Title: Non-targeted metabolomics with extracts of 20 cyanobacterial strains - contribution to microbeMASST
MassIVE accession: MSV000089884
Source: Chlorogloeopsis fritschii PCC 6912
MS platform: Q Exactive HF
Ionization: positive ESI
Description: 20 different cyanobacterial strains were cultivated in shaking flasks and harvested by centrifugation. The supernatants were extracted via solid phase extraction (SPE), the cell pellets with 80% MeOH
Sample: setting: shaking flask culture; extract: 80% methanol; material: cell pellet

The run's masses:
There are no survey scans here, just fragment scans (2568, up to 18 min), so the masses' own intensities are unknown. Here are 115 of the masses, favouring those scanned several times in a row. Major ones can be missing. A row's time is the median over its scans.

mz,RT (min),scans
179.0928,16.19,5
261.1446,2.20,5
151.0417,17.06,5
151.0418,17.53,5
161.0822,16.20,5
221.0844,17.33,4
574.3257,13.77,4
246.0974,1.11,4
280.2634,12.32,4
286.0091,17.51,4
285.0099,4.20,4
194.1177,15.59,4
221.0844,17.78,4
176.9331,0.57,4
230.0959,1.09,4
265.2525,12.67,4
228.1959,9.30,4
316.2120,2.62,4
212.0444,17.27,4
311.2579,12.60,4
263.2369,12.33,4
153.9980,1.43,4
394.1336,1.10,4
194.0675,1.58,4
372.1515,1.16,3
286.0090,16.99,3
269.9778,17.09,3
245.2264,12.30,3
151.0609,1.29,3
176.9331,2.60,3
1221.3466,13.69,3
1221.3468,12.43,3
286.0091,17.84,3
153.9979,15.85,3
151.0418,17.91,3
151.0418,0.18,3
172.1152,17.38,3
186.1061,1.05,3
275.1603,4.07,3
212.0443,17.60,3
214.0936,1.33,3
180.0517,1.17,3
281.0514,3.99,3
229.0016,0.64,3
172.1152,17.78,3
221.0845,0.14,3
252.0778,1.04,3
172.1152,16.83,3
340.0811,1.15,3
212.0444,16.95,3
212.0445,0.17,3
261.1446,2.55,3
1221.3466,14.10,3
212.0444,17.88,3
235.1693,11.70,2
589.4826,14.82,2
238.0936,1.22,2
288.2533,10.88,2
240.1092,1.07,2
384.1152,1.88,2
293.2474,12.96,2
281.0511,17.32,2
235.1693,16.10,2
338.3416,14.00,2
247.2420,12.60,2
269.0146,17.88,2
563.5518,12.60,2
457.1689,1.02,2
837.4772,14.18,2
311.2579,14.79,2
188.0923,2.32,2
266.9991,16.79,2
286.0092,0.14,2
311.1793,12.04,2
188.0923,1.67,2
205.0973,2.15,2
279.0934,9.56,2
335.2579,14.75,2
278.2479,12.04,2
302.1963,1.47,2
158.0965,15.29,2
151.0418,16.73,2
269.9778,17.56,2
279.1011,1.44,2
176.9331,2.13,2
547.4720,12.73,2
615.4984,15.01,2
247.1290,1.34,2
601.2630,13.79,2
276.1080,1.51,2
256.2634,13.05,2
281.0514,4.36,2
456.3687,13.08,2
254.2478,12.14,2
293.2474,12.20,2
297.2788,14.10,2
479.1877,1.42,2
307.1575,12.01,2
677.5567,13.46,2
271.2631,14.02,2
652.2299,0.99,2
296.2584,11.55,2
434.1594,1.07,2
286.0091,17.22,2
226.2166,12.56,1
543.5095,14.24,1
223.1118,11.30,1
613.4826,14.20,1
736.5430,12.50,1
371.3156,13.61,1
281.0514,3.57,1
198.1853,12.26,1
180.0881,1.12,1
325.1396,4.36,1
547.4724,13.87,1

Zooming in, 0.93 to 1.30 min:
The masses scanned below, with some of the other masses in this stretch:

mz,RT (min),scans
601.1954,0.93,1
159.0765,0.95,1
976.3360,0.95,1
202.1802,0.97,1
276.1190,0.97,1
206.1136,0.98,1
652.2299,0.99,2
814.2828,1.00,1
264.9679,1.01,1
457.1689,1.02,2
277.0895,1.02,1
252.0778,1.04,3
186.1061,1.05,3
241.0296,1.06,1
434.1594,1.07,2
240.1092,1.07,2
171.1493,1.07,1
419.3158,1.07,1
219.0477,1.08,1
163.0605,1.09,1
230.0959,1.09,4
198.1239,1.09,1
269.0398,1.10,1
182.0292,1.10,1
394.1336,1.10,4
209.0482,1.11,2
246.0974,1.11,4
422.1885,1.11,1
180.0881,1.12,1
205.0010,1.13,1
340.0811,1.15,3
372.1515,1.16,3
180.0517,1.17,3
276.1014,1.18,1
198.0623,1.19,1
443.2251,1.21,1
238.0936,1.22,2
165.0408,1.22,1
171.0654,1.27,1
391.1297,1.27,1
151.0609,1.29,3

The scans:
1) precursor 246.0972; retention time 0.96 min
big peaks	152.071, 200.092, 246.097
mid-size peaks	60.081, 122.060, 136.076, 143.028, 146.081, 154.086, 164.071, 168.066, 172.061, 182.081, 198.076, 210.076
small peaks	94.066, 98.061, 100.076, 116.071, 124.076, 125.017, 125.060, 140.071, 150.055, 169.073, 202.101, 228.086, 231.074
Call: [M+H]+ of C10H15NO6; best candidate, uncertain: Mycosporine glycine, COC1=C(NCC(=O)O)CC(O)(CO)CC1=O. Class: Carboxylic acids and derivatives.
Assigned peaks: m/z 60.081 C3H10N+; m/z 94.066 C6H8N+; m/z 98.061 C5H8NO+; m/z 100.076 C5H10NO+; m/z 116.071 C5H10NO2+; m/z 122.060 C7H8NO+; m/z 124.076 C7H10NO+; m/z 125.060 C7H9O2+; m/z 136.076 C8H10NO+; m/z 140.071 C7H10NO2+; m/z 146.081 C6H12NO3+; m/z 150.055 C8H8NO2+; m/z 152.071 C8H10NO2+; m/z 154.086 C8H12NO2+; m/z 164.071 C9H10NO2+; m/z 168.066 C8H10NO3+; m/z 169.073 C8H11NO3+•; m/z 172.061 C7H10NO4+; m/z 182.081 C9H12NO3+; m/z 198.076 C9H12NO4+; m/z 200.092 C9H14NO4+; m/z 210.076 C10H12NO4+; m/z 228.086 C10H14NO5+; m/z 231.074 C9H13NO6+•; m/z 246.097 C10H16NO6+ (precursor)
Structure candidates for C10H15NO6 [M+H]+, most likely first: Mycosporine glycine, COC1=C(NCC(=O)O)CC(O)(CO)CC1=O, p=0.53; other, p=0.47

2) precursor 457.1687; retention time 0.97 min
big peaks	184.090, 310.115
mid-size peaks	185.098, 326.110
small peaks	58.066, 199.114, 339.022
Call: No confident formula. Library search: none.

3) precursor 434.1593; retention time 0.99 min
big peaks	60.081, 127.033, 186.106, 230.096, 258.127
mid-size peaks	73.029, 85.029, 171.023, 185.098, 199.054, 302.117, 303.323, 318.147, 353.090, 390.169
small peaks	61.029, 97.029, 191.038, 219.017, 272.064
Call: Neutral losses: C5H8O4 to 302.117, C6H8O6 to 258.127. Small ions: 85.029 C4H5O2+, 73.029 C3H5O2+, 60.081 C3H10N+. No confident formula. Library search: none.

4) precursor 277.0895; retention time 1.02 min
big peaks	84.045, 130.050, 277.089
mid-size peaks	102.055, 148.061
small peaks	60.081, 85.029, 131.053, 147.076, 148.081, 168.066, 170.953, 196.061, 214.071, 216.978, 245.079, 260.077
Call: Small ions: 168.066 C8H10NO3+, 148.061 C5H10NO4+, 130.050 C5H8NO3+, 102.055 C4H8NO2+, 84.045 C4H6NO+, 60.081 C3H10N+. Often a marker: 84.045 (glutamate or glutamine fragment); isomers are possible. No confident formula. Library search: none.

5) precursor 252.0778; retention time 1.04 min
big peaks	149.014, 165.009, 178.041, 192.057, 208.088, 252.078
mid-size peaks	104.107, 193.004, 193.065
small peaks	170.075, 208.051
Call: [M+Na]+ of C9H15N3O2S; best candidate, uncertain: Ergothioneine, C[N+](C)(C)C(Cc1cnc([S-])[nH]1)C(=O)O. Class: Carboxylic acids and derivatives.
Assigned peaks: m/z 104.107 C5H14NO+; m/z 149.014 C5H6N2NaS+; m/z 165.009 C5H6N2NaOS+; m/z 178.041 C6H9N3NaS+; m/z 192.057 C7H11N3NaS+; m/z 208.088 C8H15N3NaS+; m/z 252.078 C9H15N3NaO2S+ (precursor)
Structure candidates for C9H15N3O2S [M+Na]+, most likely first: Ergothioneine, C[N+](C)(C)C(Cc1cnc([S-])[nH]1)C(=O)O, p=0.51; other, p=0.49

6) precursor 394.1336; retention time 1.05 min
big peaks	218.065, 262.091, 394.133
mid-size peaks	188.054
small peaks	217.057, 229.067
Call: Best ion formula, uncertain: C14H21N5NaO7+. This ion alone may not settle the call.
Assigned peaks: m/z 217.057 C6H9N4O5+; m/z 262.091 C9H13N5NaO3+; m/z 394.133 C14H21N5NaO7+ (precursor)

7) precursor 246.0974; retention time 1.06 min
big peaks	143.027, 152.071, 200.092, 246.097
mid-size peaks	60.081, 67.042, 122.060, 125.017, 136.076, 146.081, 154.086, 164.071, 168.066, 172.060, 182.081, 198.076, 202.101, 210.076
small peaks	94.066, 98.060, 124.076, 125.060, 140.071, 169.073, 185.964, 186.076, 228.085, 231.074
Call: [M+H]+ of C10H15NO6; best candidate, uncertain: Mycosporine glycine, COC1=C(NCC(=O)O)CC(O)(CO)CC1=O. Class: Carboxylic acids and derivatives.
Assigned peaks: m/z 60.081 C3H10N+; m/z 94.066 C6H8N+; m/z 98.060 C5H8NO+; m/z 122.060 C7H8NO+; m/z 124.076 C7H10NO+; m/z 125.060 C7H9O2+; m/z 136.076 C8H10NO+; m/z 140.071 C7H10NO2+; m/z 146.081 C6H12NO3+; m/z 152.071 C8H10NO2+; m/z 154.086 C8H12NO2+; m/z 164.071 C9H10NO2+; m/z 168.066 C8H10NO3+; m/z 169.073 C8H11NO3+•; m/z 172.060 C7H10NO4+; m/z 182.081 C9H12NO3+; m/z 186.076 C8H12NO4+; m/z 198.076 C9H12NO4+; m/z 200.092 C9H14NO4+; m/z 210.076 C10H12NO4+; m/z 231.074 C9H13NO6+•; m/z 246.097 C10H16NO6+ (precursor)
Structure candidates for C10H15NO6 [M+H]+, most likely first: Mycosporine glycine, COC1=C(NCC(=O)O)CC(O)(CO)CC1=O, p=0.51; other, p=0.49

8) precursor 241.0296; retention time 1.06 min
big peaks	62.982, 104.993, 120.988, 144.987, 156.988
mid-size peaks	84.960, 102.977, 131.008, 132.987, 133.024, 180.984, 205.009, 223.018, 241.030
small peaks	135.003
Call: Neutral losses: H2O to 223.018, 2 H2O to 205.009. No confident formula. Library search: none.

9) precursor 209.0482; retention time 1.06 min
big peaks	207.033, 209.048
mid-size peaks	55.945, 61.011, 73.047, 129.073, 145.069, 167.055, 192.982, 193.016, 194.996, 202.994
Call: Reads as siloxane background ion.

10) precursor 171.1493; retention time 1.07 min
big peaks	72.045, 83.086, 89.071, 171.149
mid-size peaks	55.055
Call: C9H19N2O+; most likely C9H18N2O as [M+H]+. No structure assigned.
Assigned peaks: m/z 55.055 C4H7+; m/z 72.045 C3H6NO+; m/z 83.086 C6H11+; m/z 89.071 C3H9N2O+; m/z 171.149 C9H19N2O+ (precursor)
Structure candidates for C9H18N2O [M+H]+, most likely first: 3-Cyclohexyl-1,1-dimethylurea, CN(C)C(=O)NC1CCCCC1, p=0.28; other, p=0.72

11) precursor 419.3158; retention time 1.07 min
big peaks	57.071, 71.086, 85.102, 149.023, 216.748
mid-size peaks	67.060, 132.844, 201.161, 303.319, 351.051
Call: Tentative formulas, best first: C26H43O4+ 0.83. The first would be C26H42O4 as [M+H]+. Assuming C26H43O4+: assigned product ions: 149.023 C8H5O3+, 85.102 C6H13+, 71.086 C5H11+, 57.071 C4H9+. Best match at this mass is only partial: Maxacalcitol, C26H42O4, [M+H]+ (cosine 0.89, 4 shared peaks).

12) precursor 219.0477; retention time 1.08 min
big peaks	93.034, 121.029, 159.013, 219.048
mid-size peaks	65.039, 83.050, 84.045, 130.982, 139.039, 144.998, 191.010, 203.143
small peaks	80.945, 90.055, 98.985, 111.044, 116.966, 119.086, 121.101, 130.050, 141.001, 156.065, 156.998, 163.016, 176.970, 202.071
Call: Small ions: 93.034 C6H5O+, 84.045 C4H6NO+. No confident formula. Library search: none.

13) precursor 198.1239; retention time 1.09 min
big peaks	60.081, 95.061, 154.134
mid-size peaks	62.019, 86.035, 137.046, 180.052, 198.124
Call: [M+H]+ of C9H15N3O2; best candidate, uncertain: Hercynine, C[N+](C)(C)C(Cc1cnc[nH]1)C(=O)[O-].
Assigned peaks: m/z 60.081 C3H10N+; m/z 95.061 C5H7N2+; m/z 154.134 C8H16N3+; m/z 198.124 C9H16N3O2+ (precursor)
Structure candidates for C9H15N3O2 [M+H]+, most likely first: Hercynine, C[N+](C)(C)C(Cc1cnc[nH]1)C(=O)[O-], p=0.69; other, p=0.31

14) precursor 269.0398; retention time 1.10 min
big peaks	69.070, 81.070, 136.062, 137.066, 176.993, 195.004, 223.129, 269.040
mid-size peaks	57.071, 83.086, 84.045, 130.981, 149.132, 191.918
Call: C6H15NaO8P+; most likely C6H15O8P as [M+Na]+. No structure assigned. This scan alone may not settle the call.
Assigned peaks: m/z 57.071 C4H9+; m/z 69.070 C5H9+; m/z 81.070 C6H9+; m/z 83.086 C6H11+; m/z 176.993 C3H7NaO5P+; m/z 195.004 C3H9NaO6P+; m/z 269.040 C6H15NaO8P+ (precursor)
Structure candidates for C6H15O8P [M+Na]+, most likely first: glycero-3-phospho-(1'-glycerol), O=P(O)(OCC(O)CO)OCC(O)CO, p=0.46; bis(1,3-dihydroxypropan-2-yl) hydrogen phosphate, O=P(O)(OC(CO)CO)OC(CO)CO, p=0.06; O=P(O)(OCC(O)CO)OC(CO)CO, p=0.04; other, p=0.44

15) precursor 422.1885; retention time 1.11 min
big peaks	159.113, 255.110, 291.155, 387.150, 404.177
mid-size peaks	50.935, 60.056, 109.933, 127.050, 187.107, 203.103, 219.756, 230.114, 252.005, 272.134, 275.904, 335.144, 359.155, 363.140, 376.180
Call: Small ions: 159.113 C7H15N2O2+, 127.050 C5H7N2O2+. Tentative formulas, best first: C15H28N5O9+ 0.29. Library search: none.

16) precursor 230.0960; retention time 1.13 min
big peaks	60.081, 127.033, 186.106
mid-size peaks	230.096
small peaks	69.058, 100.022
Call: Elutes with scan 5, and together they fit one molecule, C9H15N3O2S, as [M+Na]+ there and [M+H]+ here. Without that clue: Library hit: Ergothioneine; C9H16N3O2S; [M]+; C[N+](C)(C)C(Cc1c[nH]c(=S)[nH]1)C(=O)O.
Assigned peaks: m/z 60.081 C3H10N+ protonated trimethylamine; m/z 100.022 C4H6NS+; m/z 127.033 C5H7N2S+; m/z 186.106 C8H16N3S+; m/z 230.096 C9H16N3O2S+ (precursor)

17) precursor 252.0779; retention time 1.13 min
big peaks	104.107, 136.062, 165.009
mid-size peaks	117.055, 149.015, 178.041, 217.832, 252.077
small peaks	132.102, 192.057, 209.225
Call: C9H15N3NaO2S+; most likely C9H15N3O2S as [M+Na]+. No structure assigned. This scan alone may not settle the call.
Assigned peaks: m/z 104.107 C5H14NO+; m/z 132.102 C6H14NO2+; m/z 149.015 C5H6N2NaS+; m/z 165.009 C5H6N2NaOS+; m/z 178.041 C6H9N3NaS+; m/z 192.057 C7H11N3NaS+; m/z 252.077 C9H15N3NaO2S+ (precursor)

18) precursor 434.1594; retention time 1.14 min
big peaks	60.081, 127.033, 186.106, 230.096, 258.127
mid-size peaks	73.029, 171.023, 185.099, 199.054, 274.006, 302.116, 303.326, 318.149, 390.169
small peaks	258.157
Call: Neutral losses: C6H8O6 to 258.127. Small ions: 60.081 C3H10N+. No confident formula. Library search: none.

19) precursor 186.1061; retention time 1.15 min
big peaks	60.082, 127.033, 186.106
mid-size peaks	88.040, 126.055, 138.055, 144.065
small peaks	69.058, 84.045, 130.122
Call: Ion formula C8H16N3S+; adduct and structure open. This scan alone may not settle the call.
Assigned peaks: m/z 60.082 C3H10N+; m/z 127.033 C5H7N2S+; m/z 186.106 C8H16N3S+ (precursor)
Structure candidates for C8H16N3S [M]+, most likely first: C[N+](C)(C)CCc1csc(N)n1 (in silico), p=0.09; C[N+](C)(C)CCc1c[nH]c(=S)[nH]1, p=0.03; other, p=0.88

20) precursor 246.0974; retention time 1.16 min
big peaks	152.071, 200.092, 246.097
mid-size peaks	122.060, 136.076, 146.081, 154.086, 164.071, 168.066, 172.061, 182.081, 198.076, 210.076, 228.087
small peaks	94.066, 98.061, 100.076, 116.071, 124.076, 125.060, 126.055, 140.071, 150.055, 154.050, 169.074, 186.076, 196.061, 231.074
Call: [M+H]+ of C10H15NO6; best candidate, uncertain: Mycosporine glycine, COC1=C(NCC(=O)O)CC(O)(CO)CC1=O. Class: Carboxylic acids and derivatives.
Assigned peaks: m/z 94.066 C6H8N+; m/z 98.061 C5H8NO+; m/z 100.076 C5H10NO+; m/z 116.071 C5H10NO2+; m/z 122.060 C7H8NO+; m/z 124.076 C7H10NO+; m/z 125.060 C7H9O2+; m/z 126.055 C6H8NO2+; m/z 136.076 C8H10NO+; m/z 140.071 C7H10NO2+; m/z 146.081 C6H12NO3+; m/z 150.055 C8H8NO2+; m/z 152.071 C8H10NO2+; m/z 154.050 C7H8NO3+; m/z 154.086 C8H12NO2+; m/z 164.071 C9H10NO2+; m/z 168.066 C8H10NO3+; m/z 169.074 C8H11NO3+•; m/z 172.061 C7H10NO4+; m/z 182.081 C9H12NO3+; m/z 186.076 C8H12NO4+; m/z 196.061 C9H10NO4+; m/z 198.076 C9H12NO4+; m/z 200.092 C9H14NO4+; m/z 210.076 C10H12NO4+; m/z 228.087 C10H14NO5+; m/z 231.074 C9H13NO6+•; m/z 246.097 C10H16NO6+ (precursor)
Structure candidates for C10H15NO6 [M+H]+, most likely first: Mycosporine glycine, COC1=C(NCC(=O)O)CC(O)(CO)CC1=O, p=0.53; other, p=0.47

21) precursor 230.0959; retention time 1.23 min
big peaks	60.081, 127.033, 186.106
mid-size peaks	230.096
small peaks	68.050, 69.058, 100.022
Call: Comes out with scan 5, and the two masses fit one molecule, C9H15N3O2S, as [M+Na]+ there and [M+H]+ here. [M+H]+, C9H15N3O2S, [N+](C)(C)(C)C(Cc1c[nH]c(=S)[nH]1)C(=O)[O-], Ergothioneine [level 2].
Assigned peaks: m/z 60.081 C3H10N+ protonated trimethylamine; m/z 68.050 C4H6N+; m/z 100.022 C4H6NS+; m/z 127.033 C5H7N2S+; m/z 186.106 C8H16N3S+; m/z 230.096 C9H16N3O2S+ (precursor)

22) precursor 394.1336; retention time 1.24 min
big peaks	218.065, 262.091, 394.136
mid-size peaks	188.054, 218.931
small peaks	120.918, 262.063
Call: C14H21N5NaO7+; most likely C14H21N5O7 as [M+Na]+. No structure assigned. This ion alone may not settle the call.
Assigned peaks: m/z 188.054 C5H11NNaO5+; m/z 394.136 C14H21N5NaO7+ (precursor)

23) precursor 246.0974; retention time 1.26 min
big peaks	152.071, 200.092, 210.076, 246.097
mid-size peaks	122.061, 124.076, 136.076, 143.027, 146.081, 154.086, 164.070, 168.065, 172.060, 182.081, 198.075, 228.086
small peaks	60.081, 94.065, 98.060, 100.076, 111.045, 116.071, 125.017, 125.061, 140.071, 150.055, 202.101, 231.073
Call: [M+H]+ of C10H15NO6; best candidate, uncertain: Mycosporine glycine, COC1=C(NCC(=O)O)CC(O)(CO)CC1=O.
Assigned peaks: m/z 60.081 C3H10N+; m/z 94.065 C6H8N+; m/z 98.060 C5H8NO+; m/z 100.076 C5H10NO+; m/z 111.045 C6H7O2+; m/z 116.071 C5H10NO2+; m/z 122.061 C7H8NO+; m/z 124.076 C7H10NO+; m/z 125.061 C7H9O2+; m/z 136.076 C8H10NO+; m/z 140.071 C7H10NO2+; m/z 146.081 C6H12NO3+; m/z 150.055 C8H8NO2+; m/z 152.071 C8H10NO2+; m/z 154.086 C8H12NO2+; m/z 168.065 C8H10NO3+; m/z 172.060 C7H10NO4+; m/z 182.081 C9H12NO3+; m/z 200.092 C9H14NO4+; m/z 210.076 C10H12NO4+; m/z 246.097 C10H16NO6+ (precursor)
Structure candidates for C10H15NO6 [M+H]+, most likely first: Mycosporine glycine, COC1=C(NCC(=O)O)CC(O)(CO)CC1=O, p=0.52; other, p=0.48

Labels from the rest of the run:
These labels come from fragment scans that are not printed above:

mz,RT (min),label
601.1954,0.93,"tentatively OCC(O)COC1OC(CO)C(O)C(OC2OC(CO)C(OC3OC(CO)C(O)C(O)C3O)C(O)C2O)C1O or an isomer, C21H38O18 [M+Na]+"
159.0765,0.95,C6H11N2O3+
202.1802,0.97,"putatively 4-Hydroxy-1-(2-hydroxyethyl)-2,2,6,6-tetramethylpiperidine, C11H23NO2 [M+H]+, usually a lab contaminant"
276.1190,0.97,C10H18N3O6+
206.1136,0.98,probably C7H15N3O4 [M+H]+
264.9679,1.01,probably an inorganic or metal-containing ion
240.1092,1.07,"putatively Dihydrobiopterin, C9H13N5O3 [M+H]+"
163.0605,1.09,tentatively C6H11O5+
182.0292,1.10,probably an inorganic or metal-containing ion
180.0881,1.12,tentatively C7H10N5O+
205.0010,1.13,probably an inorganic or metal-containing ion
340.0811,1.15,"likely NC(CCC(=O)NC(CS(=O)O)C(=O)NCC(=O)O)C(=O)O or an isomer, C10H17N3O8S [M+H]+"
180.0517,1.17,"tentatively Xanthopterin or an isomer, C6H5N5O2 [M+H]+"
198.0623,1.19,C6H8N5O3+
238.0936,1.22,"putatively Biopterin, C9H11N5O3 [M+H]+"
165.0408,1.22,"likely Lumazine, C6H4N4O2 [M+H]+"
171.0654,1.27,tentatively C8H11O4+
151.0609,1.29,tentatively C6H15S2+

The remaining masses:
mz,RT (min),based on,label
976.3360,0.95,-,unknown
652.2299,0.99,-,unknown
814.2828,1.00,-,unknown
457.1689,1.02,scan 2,unknown
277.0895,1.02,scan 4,unknown
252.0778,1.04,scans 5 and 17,"tentatively Ergothioneine, C9H15N3O2S [M+Na]+"
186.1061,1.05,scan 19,probably C8H16N3S+
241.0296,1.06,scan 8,unknown
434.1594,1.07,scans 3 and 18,unknown
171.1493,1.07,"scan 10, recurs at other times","probably C9H18N2O [M+H]+ (perhaps background, or a peak's tail)"
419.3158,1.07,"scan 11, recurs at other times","unknown (perhaps background, or a peak's tail)"
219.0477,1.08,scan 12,unknown
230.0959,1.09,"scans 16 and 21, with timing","putatively Ergothioneine, C9H16N3O2S [M]+, though it may just be [M+H]+ of the molecule that gives 252.0778 (tentatively Ergothioneine)"
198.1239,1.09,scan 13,"tentatively Hercynine, C9H15N3O2 [M+H]+"
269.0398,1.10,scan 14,probably C6H15O8P [M+Na]+
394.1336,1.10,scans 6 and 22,probably C14H21N5O7 [M+Na]+
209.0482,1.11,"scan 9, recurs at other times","probably a siloxane background ion (perhaps background, or a peak's tail)"
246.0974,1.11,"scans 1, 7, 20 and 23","tentatively Mycosporine glycine, C10H15NO6 [M+H]+"
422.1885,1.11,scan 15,unknown
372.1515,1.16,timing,probably [M+H]+ of the molecule that gives 394.1336 (C14H21N5O7)
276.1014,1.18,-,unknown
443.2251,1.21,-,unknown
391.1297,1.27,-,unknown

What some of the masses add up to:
- At 1.10 min, 2 masses probably come from one molecule, C14H21N5O7: 394.1336 [M+Na]+ and 372.1515 [M+H]+.